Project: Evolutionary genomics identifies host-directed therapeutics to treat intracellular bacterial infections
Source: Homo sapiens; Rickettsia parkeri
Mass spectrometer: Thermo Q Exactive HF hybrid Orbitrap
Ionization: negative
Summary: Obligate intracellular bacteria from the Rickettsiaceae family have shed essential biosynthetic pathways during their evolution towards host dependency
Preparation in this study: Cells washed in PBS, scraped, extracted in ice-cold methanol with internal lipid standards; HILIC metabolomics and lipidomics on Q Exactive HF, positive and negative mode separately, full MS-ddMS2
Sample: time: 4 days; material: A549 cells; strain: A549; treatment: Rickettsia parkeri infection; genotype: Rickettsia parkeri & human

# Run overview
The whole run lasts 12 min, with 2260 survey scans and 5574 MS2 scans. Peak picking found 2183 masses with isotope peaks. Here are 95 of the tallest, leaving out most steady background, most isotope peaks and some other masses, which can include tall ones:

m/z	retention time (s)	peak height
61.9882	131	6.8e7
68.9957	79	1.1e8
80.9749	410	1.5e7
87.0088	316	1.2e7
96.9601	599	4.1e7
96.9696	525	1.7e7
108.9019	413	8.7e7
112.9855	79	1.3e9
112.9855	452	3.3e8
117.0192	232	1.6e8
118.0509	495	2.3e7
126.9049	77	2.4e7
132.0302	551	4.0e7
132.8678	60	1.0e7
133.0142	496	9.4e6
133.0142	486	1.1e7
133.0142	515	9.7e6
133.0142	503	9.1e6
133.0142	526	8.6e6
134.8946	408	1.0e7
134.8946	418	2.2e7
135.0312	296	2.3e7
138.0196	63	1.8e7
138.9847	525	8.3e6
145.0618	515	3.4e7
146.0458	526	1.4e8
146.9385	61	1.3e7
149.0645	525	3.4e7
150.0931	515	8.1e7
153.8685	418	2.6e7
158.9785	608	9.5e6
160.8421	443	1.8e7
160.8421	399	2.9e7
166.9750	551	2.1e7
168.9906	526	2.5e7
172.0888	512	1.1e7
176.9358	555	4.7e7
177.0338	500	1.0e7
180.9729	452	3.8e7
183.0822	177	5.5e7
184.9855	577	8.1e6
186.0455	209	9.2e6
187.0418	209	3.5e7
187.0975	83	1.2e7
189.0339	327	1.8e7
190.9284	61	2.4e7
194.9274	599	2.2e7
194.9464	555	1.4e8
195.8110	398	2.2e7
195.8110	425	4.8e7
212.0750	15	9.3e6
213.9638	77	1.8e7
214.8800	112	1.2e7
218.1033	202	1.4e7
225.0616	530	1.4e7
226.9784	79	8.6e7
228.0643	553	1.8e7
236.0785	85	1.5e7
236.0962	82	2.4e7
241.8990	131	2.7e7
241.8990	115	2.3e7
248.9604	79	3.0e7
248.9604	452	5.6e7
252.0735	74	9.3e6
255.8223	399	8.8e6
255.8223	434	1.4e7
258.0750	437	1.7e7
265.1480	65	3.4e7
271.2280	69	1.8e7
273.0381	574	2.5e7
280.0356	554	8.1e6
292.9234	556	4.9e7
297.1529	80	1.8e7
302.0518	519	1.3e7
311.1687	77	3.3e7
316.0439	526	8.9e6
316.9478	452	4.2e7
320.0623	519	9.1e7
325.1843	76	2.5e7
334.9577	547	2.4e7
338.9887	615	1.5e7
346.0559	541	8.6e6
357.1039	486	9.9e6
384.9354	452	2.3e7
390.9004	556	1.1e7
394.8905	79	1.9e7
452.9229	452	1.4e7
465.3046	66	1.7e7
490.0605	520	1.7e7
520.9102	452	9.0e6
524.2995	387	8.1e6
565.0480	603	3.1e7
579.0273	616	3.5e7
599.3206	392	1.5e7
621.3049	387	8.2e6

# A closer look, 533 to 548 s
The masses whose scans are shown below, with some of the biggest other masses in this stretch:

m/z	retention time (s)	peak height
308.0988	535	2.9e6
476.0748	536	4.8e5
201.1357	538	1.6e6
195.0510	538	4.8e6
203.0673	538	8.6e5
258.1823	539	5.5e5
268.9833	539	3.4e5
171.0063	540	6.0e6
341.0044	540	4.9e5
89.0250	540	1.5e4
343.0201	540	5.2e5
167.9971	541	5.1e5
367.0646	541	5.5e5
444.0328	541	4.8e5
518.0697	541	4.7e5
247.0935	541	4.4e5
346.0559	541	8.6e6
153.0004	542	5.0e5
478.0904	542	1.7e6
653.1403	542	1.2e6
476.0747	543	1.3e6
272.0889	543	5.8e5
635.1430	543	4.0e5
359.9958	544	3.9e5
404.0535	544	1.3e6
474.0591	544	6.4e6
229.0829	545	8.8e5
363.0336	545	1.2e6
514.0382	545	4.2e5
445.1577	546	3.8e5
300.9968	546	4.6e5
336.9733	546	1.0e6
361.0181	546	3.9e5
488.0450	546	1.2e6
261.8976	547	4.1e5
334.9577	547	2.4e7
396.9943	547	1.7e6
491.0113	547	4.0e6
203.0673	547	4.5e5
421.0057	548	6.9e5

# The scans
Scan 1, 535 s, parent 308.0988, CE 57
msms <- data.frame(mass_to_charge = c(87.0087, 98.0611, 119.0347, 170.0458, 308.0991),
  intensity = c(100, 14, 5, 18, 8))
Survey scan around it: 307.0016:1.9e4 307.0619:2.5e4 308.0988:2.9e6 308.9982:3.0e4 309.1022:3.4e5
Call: C11H19NO9, seen as [M-H]-. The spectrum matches N-acetylneuraminate, C(=O)(O)C1(O)CC(O)C(NC(C)=O)C(C(O)C(O)CO)O1 (MSI level 2). The spectrum does not separate it from Aceneuramic acid (CC(=O)NC(C(O)CC(=O)C(=O)O)C(O)C(O)C(O)CO). Class: Organooxygen compounds.
Peak assignments: 87.0087 = C3H3O3-; 98.0611 = C5H8NO-; 119.0347 = C4H7O4-; 170.0458 = C7H8NO4-; 308.0991 = precursor

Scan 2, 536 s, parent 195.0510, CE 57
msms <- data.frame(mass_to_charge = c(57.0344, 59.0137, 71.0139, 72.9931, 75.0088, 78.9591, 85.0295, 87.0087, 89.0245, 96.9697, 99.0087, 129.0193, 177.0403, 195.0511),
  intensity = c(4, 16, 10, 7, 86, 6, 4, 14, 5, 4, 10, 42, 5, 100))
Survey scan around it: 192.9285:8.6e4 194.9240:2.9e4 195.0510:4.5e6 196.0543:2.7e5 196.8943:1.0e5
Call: C6H12O7, [M-H]-: Gluconic acid or an isomer (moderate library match). O=C(O)C(O)C(O)C(O)C(O)CO. Compound class: Organic oxygen compounds / Organooxygen compounds.
Peak assignments: 57.0344 = C3H5O-; 59.0137 = C2H3O2-; 71.0139 = C3H3O2-; 72.9931 = C2HO3-; 75.0088 = C2H3O3-; 85.0295 = C4H5O2-; 87.0087 = C3H3O3-; 89.0245 = C3H5O3-; 99.0087 = C4H3O3-; 129.0193 = C5H5O4-; 177.0403 = C6H9O6- (H2O lost); 195.0511 = precursor

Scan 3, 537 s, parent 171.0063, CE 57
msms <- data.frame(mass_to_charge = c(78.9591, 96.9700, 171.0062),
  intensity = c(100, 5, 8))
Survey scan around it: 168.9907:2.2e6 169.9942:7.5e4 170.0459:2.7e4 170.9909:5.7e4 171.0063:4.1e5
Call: Ion formula C3H8O6P-; adduct and structure open.
Peak assignments: 78.9591 = O3P- (C3H8O3 lost); 96.9700 = H2O4P- (C3H6O2 lost); 171.0062 = precursor

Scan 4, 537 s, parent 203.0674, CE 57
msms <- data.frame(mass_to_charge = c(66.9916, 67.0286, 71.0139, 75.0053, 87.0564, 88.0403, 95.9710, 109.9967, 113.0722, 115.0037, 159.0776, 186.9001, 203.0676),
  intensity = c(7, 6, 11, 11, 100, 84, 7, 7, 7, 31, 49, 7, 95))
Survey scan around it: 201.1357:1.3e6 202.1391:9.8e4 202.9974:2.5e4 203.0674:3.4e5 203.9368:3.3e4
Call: Ion formula C7H11N2O5-; adduct and structure open. Likely class: Carboxylic acids and derivatives.
Peak assignments: 71.0139 = C3H3O2-; 87.0564 = C3H7N2O-; 88.0403 = C3H6NO2-; 113.0722 = C5H9N2O- (C2H2O4 lost); 115.0037 = C4H3O4- (C3H8N2O lost); 159.0776 = C6H11N2O3- (CO2 lost); 203.0676 = precursor

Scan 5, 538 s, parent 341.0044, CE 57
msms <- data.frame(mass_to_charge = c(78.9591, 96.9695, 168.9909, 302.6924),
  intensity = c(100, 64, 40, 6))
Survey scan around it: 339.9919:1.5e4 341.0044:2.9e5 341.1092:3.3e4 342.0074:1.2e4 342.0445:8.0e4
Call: Likely formula C6H16O12P2 ([M-H]-, ion C6H15O12P2-).
Candidates for C6H16O12P2 [M-H]-, with the chance of each: 1,6-di-o-phosphono-mannitol, O=P(O)(O)OCC(O)C(O)C(O)C(O)COP(=O)(O)O (0.14); O=P(O)(O)OCC(O)C(O)C(O)C(O)C(O)P(=O)(O)O (in silico) (0.07); O=P(O)(O)OCC(O)C(O)C(O)(CO)COP(=O)(O)O (in silico) (0.03); other (0.76)
Peak assignments: 78.9591 = O3P-; 96.9695 = H2O4P-; 168.9909 = C3H6O6P-

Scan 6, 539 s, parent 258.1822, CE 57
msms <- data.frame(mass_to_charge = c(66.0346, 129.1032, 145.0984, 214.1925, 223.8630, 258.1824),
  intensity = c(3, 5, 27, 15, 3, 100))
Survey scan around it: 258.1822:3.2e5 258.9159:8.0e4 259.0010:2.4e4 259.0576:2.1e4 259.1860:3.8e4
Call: Likely formula C12H25N3O3 ([M-H]-, ion C12H24N3O3-).
Candidates for C12H25N3O3 [M-H]-, with the chance of each: isoleucyl-lysine, CCC(C)C(N)C(=O)NC(CCCCN)C(=O)O (0.19); leucyllysine, CC(C)CC(N)C(=O)NC(CCCCN)C(=O)O (0.12); 2-amino-6-(6-aminohexanoylamino)hexanoic acid, NCCCCCC(=O)NCCCCC(N)C(=O)O (0.04); other (0.65)
Peak assignments: 66.0346 = C4H4N-; 129.1032 = C6H13N2O-; 145.0984 = C6H13N2O2-; 214.1925 = C11H24N3O- (CO2 lost); 258.1824 = precursor

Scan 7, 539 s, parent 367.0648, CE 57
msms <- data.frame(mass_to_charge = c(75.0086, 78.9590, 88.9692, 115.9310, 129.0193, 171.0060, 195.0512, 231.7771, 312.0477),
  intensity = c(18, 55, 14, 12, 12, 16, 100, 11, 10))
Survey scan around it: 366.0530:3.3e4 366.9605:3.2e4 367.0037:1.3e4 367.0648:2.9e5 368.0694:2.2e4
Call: Ion formula probably C9H20O13P-. This ion alone may not settle the call.
Peak assignments: 75.0086 = C2H3O3-; 78.9590 = O3P-; 129.0193 = C5H5O4-; 171.0060 = C3H8O6P-; 195.0512 = C6H11O7-

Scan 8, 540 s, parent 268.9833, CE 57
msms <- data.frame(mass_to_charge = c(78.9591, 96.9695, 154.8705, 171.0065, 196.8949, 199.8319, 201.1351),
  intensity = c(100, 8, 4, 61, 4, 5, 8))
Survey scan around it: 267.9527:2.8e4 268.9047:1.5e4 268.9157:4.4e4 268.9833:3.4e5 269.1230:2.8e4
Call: Likely inorganic or metal-containing ion.

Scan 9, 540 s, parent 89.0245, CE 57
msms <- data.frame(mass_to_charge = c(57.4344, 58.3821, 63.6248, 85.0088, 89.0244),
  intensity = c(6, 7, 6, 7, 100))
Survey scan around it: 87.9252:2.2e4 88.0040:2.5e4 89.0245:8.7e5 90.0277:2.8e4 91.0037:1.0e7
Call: Ion formula C3H5O3-; adduct and structure open. This scan alone may not settle the call.

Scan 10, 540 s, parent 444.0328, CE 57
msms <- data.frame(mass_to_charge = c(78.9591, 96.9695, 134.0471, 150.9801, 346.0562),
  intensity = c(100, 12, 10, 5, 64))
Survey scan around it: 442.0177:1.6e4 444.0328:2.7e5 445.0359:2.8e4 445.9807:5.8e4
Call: Likely formula C10H17N5O11P2 ([M-H]-, ion C10H16N5O11P2-).
Candidates for C10H17N5O11P2 [M-H]-, with the chance of each: Nc1ncnc2c1NC(O)N2C1OC(COP(=O)(O)OP(=O)(O)O)C(O)C1O (0.12); NC1=NC(OP(=O)(O)O)c2ncn(C3OC(COP(=O)(O)O)C(O)C3O)c2N1 (in silico) (0.09); N=C1Nc2c(ncn2C2OC(COP(=O)(O)OP(=O)(O)O)C(O)C2O)C(O)N1 (0.08); other (0.71)
Peak assignments: 78.9591 = O3P-; 96.9695 = H2O4P-; 134.0471 = C5H4N5-; 150.9801 = C3H4O5P-; 346.0562 = C10H13N5O7P- (H3PO4 lost)

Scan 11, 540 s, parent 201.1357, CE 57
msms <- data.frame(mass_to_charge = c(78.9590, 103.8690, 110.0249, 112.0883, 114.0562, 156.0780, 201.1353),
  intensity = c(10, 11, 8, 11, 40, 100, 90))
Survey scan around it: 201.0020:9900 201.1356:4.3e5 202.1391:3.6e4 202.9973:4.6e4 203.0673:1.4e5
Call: Likely formula C8H18N4O2 ([M-H]-, ion C8H17N4O2-).
Candidates for C8H18N4O2 [M-H]-, with the chance of each: N,N-dimethylarginine, [H]N=C(NCCCC(N)C(=O)O)N(C)C (0.14); other (0.86)
Peak assignments: 110.0249 = C5H4NO2-; 112.0883 = C5H10N3- (C3H7NO2 lost); 114.0562 = C5H8NO2- (C3H9N3 lost); 156.0780 = C6H10N3O2- (C2H7N lost); 201.1353 = precursor

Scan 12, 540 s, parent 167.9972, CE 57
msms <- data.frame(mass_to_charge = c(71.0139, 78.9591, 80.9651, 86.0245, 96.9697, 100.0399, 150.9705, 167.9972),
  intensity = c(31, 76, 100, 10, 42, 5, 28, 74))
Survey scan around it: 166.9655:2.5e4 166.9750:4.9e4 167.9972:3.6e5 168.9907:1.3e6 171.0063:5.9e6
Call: Best structure, with high confidence: cysteic acid, NC(CS(=O)(=O)O)C(=O)O (C3H7NO5S, [M-H]-).
Candidates for C3H7NO5S [M-H]-, with the chance of each: cysteic acid, NC(CS(=O)(=O)O)C(=O)O (0.98); other (0.02)
Peak assignments: 71.0139 = C3H3O2- (H3NO3S lost); 80.9651 = HO3S- (C3H5NO2 lost); 86.0245 = C3H4NO2- (H2O3S lost); 150.9705 = C3H3O5S- (NH3 lost); 167.9972 = precursor

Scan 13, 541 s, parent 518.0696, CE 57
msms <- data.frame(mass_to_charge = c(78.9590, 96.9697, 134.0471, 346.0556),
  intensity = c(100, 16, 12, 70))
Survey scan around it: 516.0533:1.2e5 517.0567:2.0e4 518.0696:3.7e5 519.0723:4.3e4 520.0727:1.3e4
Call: Ion C13H22N5O13P2-; neutral C13H23N5O13P2, RDBE 6; structure open.
Peak assignments: 78.9590 = O3P-; 96.9697 = H2O4P-; 134.0471 = C5H4N5-; 346.0556 = C10H13N5O7P-

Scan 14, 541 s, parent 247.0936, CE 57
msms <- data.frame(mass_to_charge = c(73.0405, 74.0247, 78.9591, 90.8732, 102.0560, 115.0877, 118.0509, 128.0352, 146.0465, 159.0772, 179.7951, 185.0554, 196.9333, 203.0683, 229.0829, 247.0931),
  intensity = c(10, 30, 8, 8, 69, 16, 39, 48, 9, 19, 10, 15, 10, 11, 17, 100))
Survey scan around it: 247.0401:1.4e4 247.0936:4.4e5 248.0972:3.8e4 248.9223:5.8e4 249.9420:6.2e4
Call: [M-H]- of C9H16N2O6; a weak lead is Thr-Glu, CC(O)C(N)C(=O)NC(CCC(=O)O)C(=O)O or something close to it. Likely class: Carboxylic acids and derivatives.
Peak assignments: 73.0405 = C2H5N2O-; 74.0247 = C2H4NO2-; 102.0560 = C4H8NO2-; 115.0877 = C5H11N2O-; 118.0509 = C4H8NO3-; 128.0352 = C5H6NO3-; 146.0465 = C5H8NO4-; 159.0772 = C6H11N2O3- (C3H4O3 lost); 229.0829 = C9H13N2O5- (H2O lost); 247.0931 = precursor

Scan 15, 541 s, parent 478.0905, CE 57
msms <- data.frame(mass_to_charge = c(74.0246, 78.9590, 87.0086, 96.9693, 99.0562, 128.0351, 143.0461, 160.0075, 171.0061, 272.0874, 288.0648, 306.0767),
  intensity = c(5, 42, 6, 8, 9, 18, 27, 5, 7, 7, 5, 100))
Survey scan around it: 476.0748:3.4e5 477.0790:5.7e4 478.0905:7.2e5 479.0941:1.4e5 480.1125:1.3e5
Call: Formula: undetermined. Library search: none.

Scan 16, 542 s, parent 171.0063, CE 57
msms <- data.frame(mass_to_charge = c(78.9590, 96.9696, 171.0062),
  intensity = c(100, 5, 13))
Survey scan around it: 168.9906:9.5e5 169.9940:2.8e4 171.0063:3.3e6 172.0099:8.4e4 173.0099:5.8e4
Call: [M-H]- of C3H9O6P; best candidate, uncertain: Glycerol 3-phosphate, O=P(O)(O)OCC(O)CO.
Candidates for C3H9O6P [M-H]-, with the chance of each: Glycerol 3-phosphate, O=P(O)(O)OCC(O)CO (0.53); Glycerol 2-phosphate, O=P(O)(O)OC(CO)CO (0.23); other (0.24)
Peak assignments: 78.9590 = O3P- (C3H8O3 lost); 96.9696 = H2O4P- (C3H6O2 lost); 171.0062 = precursor

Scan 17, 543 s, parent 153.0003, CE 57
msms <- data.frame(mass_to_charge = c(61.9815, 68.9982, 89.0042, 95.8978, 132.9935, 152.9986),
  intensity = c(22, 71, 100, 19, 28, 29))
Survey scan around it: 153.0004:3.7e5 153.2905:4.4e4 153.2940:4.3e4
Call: Likely formula C4H4F2O4 ([M-H]-, ion C4H3F2O4-).
Candidates for C4H4F2O4 [M-H]-, with the chance of each: 2,2-difluorobutanedioic acid, O=C(O)CC(F)(F)C(=O)O (0.33); 3-fluoro-4-fluorooxy-4-oxobutanoic acid, O=C(O)CC(F)C(=O)OF (0.06); difluoro butanedioate, O=C(CCC(=O)OF)OF (0.04); other (0.57)
Peak assignments: 68.9982 = C3HO2- (CH2F2O2 lost); 89.0042 = C3H2FO2- (CHFO2 lost); 132.9935 = C4H2FO4- (HF lost); 152.9986 = precursor

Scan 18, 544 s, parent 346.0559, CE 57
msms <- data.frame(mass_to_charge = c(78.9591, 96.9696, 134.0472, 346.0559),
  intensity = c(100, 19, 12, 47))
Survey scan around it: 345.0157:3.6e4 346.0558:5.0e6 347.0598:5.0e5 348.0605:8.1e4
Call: C10H14N5O7P, seen as [M-H]-. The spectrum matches adenosine 5'-monophosphate, Nc1ncnc2c1ncn2C1OC(COP(=O)(O)O)C(O)C1O (MSI level 2). The isomer 3'-AMP (Nc1ncnc2c1ncn2C1OC(CO)C(OP(=O)(O)O)C1O) fits about as well. Belongs to Nucleosides, nucleotides, and analogues / Purine nucleotides.
Peak assignments: 78.9591 = O3P-; 96.9696 = H2O4P-; 134.0472 = C5H4N5-; 346.0559 = precursor

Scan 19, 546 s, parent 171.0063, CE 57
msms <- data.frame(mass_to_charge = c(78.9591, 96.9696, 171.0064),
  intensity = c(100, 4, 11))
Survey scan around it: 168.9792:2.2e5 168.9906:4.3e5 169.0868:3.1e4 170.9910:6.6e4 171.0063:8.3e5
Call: [M-H]- of C3H9O6P; best candidate, uncertain: Glycerol 3-phosphate, O=P(O)(O)OCC(O)CO.
Candidates for C3H9O6P [M-H]-, with the chance of each: Glycerol 3-phosphate, O=P(O)(O)OCC(O)CO (0.53); Glycerol 2-phosphate, O=P(O)(O)OC(CO)CO (0.23); other (0.24)
Peak assignments: 78.9591 = O3P- (C3H8O3 lost); 96.9696 = H2O4P- (C3H6O2 lost); 171.0064 = precursor

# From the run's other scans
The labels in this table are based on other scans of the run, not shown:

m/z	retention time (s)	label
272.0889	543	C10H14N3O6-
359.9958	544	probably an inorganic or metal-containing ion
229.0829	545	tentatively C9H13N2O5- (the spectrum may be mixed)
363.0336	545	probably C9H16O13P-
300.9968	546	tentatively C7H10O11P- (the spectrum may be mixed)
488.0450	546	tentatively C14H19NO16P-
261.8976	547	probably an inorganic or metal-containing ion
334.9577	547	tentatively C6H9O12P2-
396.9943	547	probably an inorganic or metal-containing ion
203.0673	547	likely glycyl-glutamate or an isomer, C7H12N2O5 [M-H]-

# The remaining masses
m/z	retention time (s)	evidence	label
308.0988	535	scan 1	putatively N-acetylneuraminate or an isomer, C11H19NO9 [M-H]-
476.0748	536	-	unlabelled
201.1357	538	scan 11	probably C8H18N4O2 [M-H]-
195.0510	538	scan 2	tentatively Gluconic acid or an isomer, C6H12O7 [M-H]-
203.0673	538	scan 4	C7H11N2O5-
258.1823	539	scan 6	probably C12H25N3O3 [M-H]-
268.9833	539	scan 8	probably an inorganic or metal-containing ion
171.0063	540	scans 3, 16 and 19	tentatively Glycerol 3-phosphate, C3H9O6P [M-H]-
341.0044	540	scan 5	probably C6H16O12P2 [M-H]-
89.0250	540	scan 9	probably C3H5O3-
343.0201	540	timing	probably [2M-H]- of the molecule that gives 171.0063 (tentatively Glycerol 3-phosphate)
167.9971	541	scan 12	cysteic acid, C3H7NO5S [M-H]-
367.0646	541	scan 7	tentatively C9H20O13P-
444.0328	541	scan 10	probably C10H17N5O11P2 [M-H]-
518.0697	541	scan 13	C13H22N5O13P2-
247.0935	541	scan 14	tentatively Thr-Glu or an isomer, C9H16N2O6 [M-H]-
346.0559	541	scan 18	putatively adenosine 5'-monophosphate or an isomer, C10H14N5O7P [M-H]-
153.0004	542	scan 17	probably C4H4F2O4 [M-H]-
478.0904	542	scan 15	unlabelled
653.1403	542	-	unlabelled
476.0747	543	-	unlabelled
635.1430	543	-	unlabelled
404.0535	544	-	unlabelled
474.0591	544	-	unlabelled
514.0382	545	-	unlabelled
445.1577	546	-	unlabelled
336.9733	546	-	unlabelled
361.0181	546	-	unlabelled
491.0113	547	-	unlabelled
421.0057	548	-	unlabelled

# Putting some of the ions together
- At 540 s, 2 masses probably come from one molecule, tentatively Glycerol 3-phosphate (C3H9O6P): 171.0063 [M-H]- and 343.0201 [2M-H]-.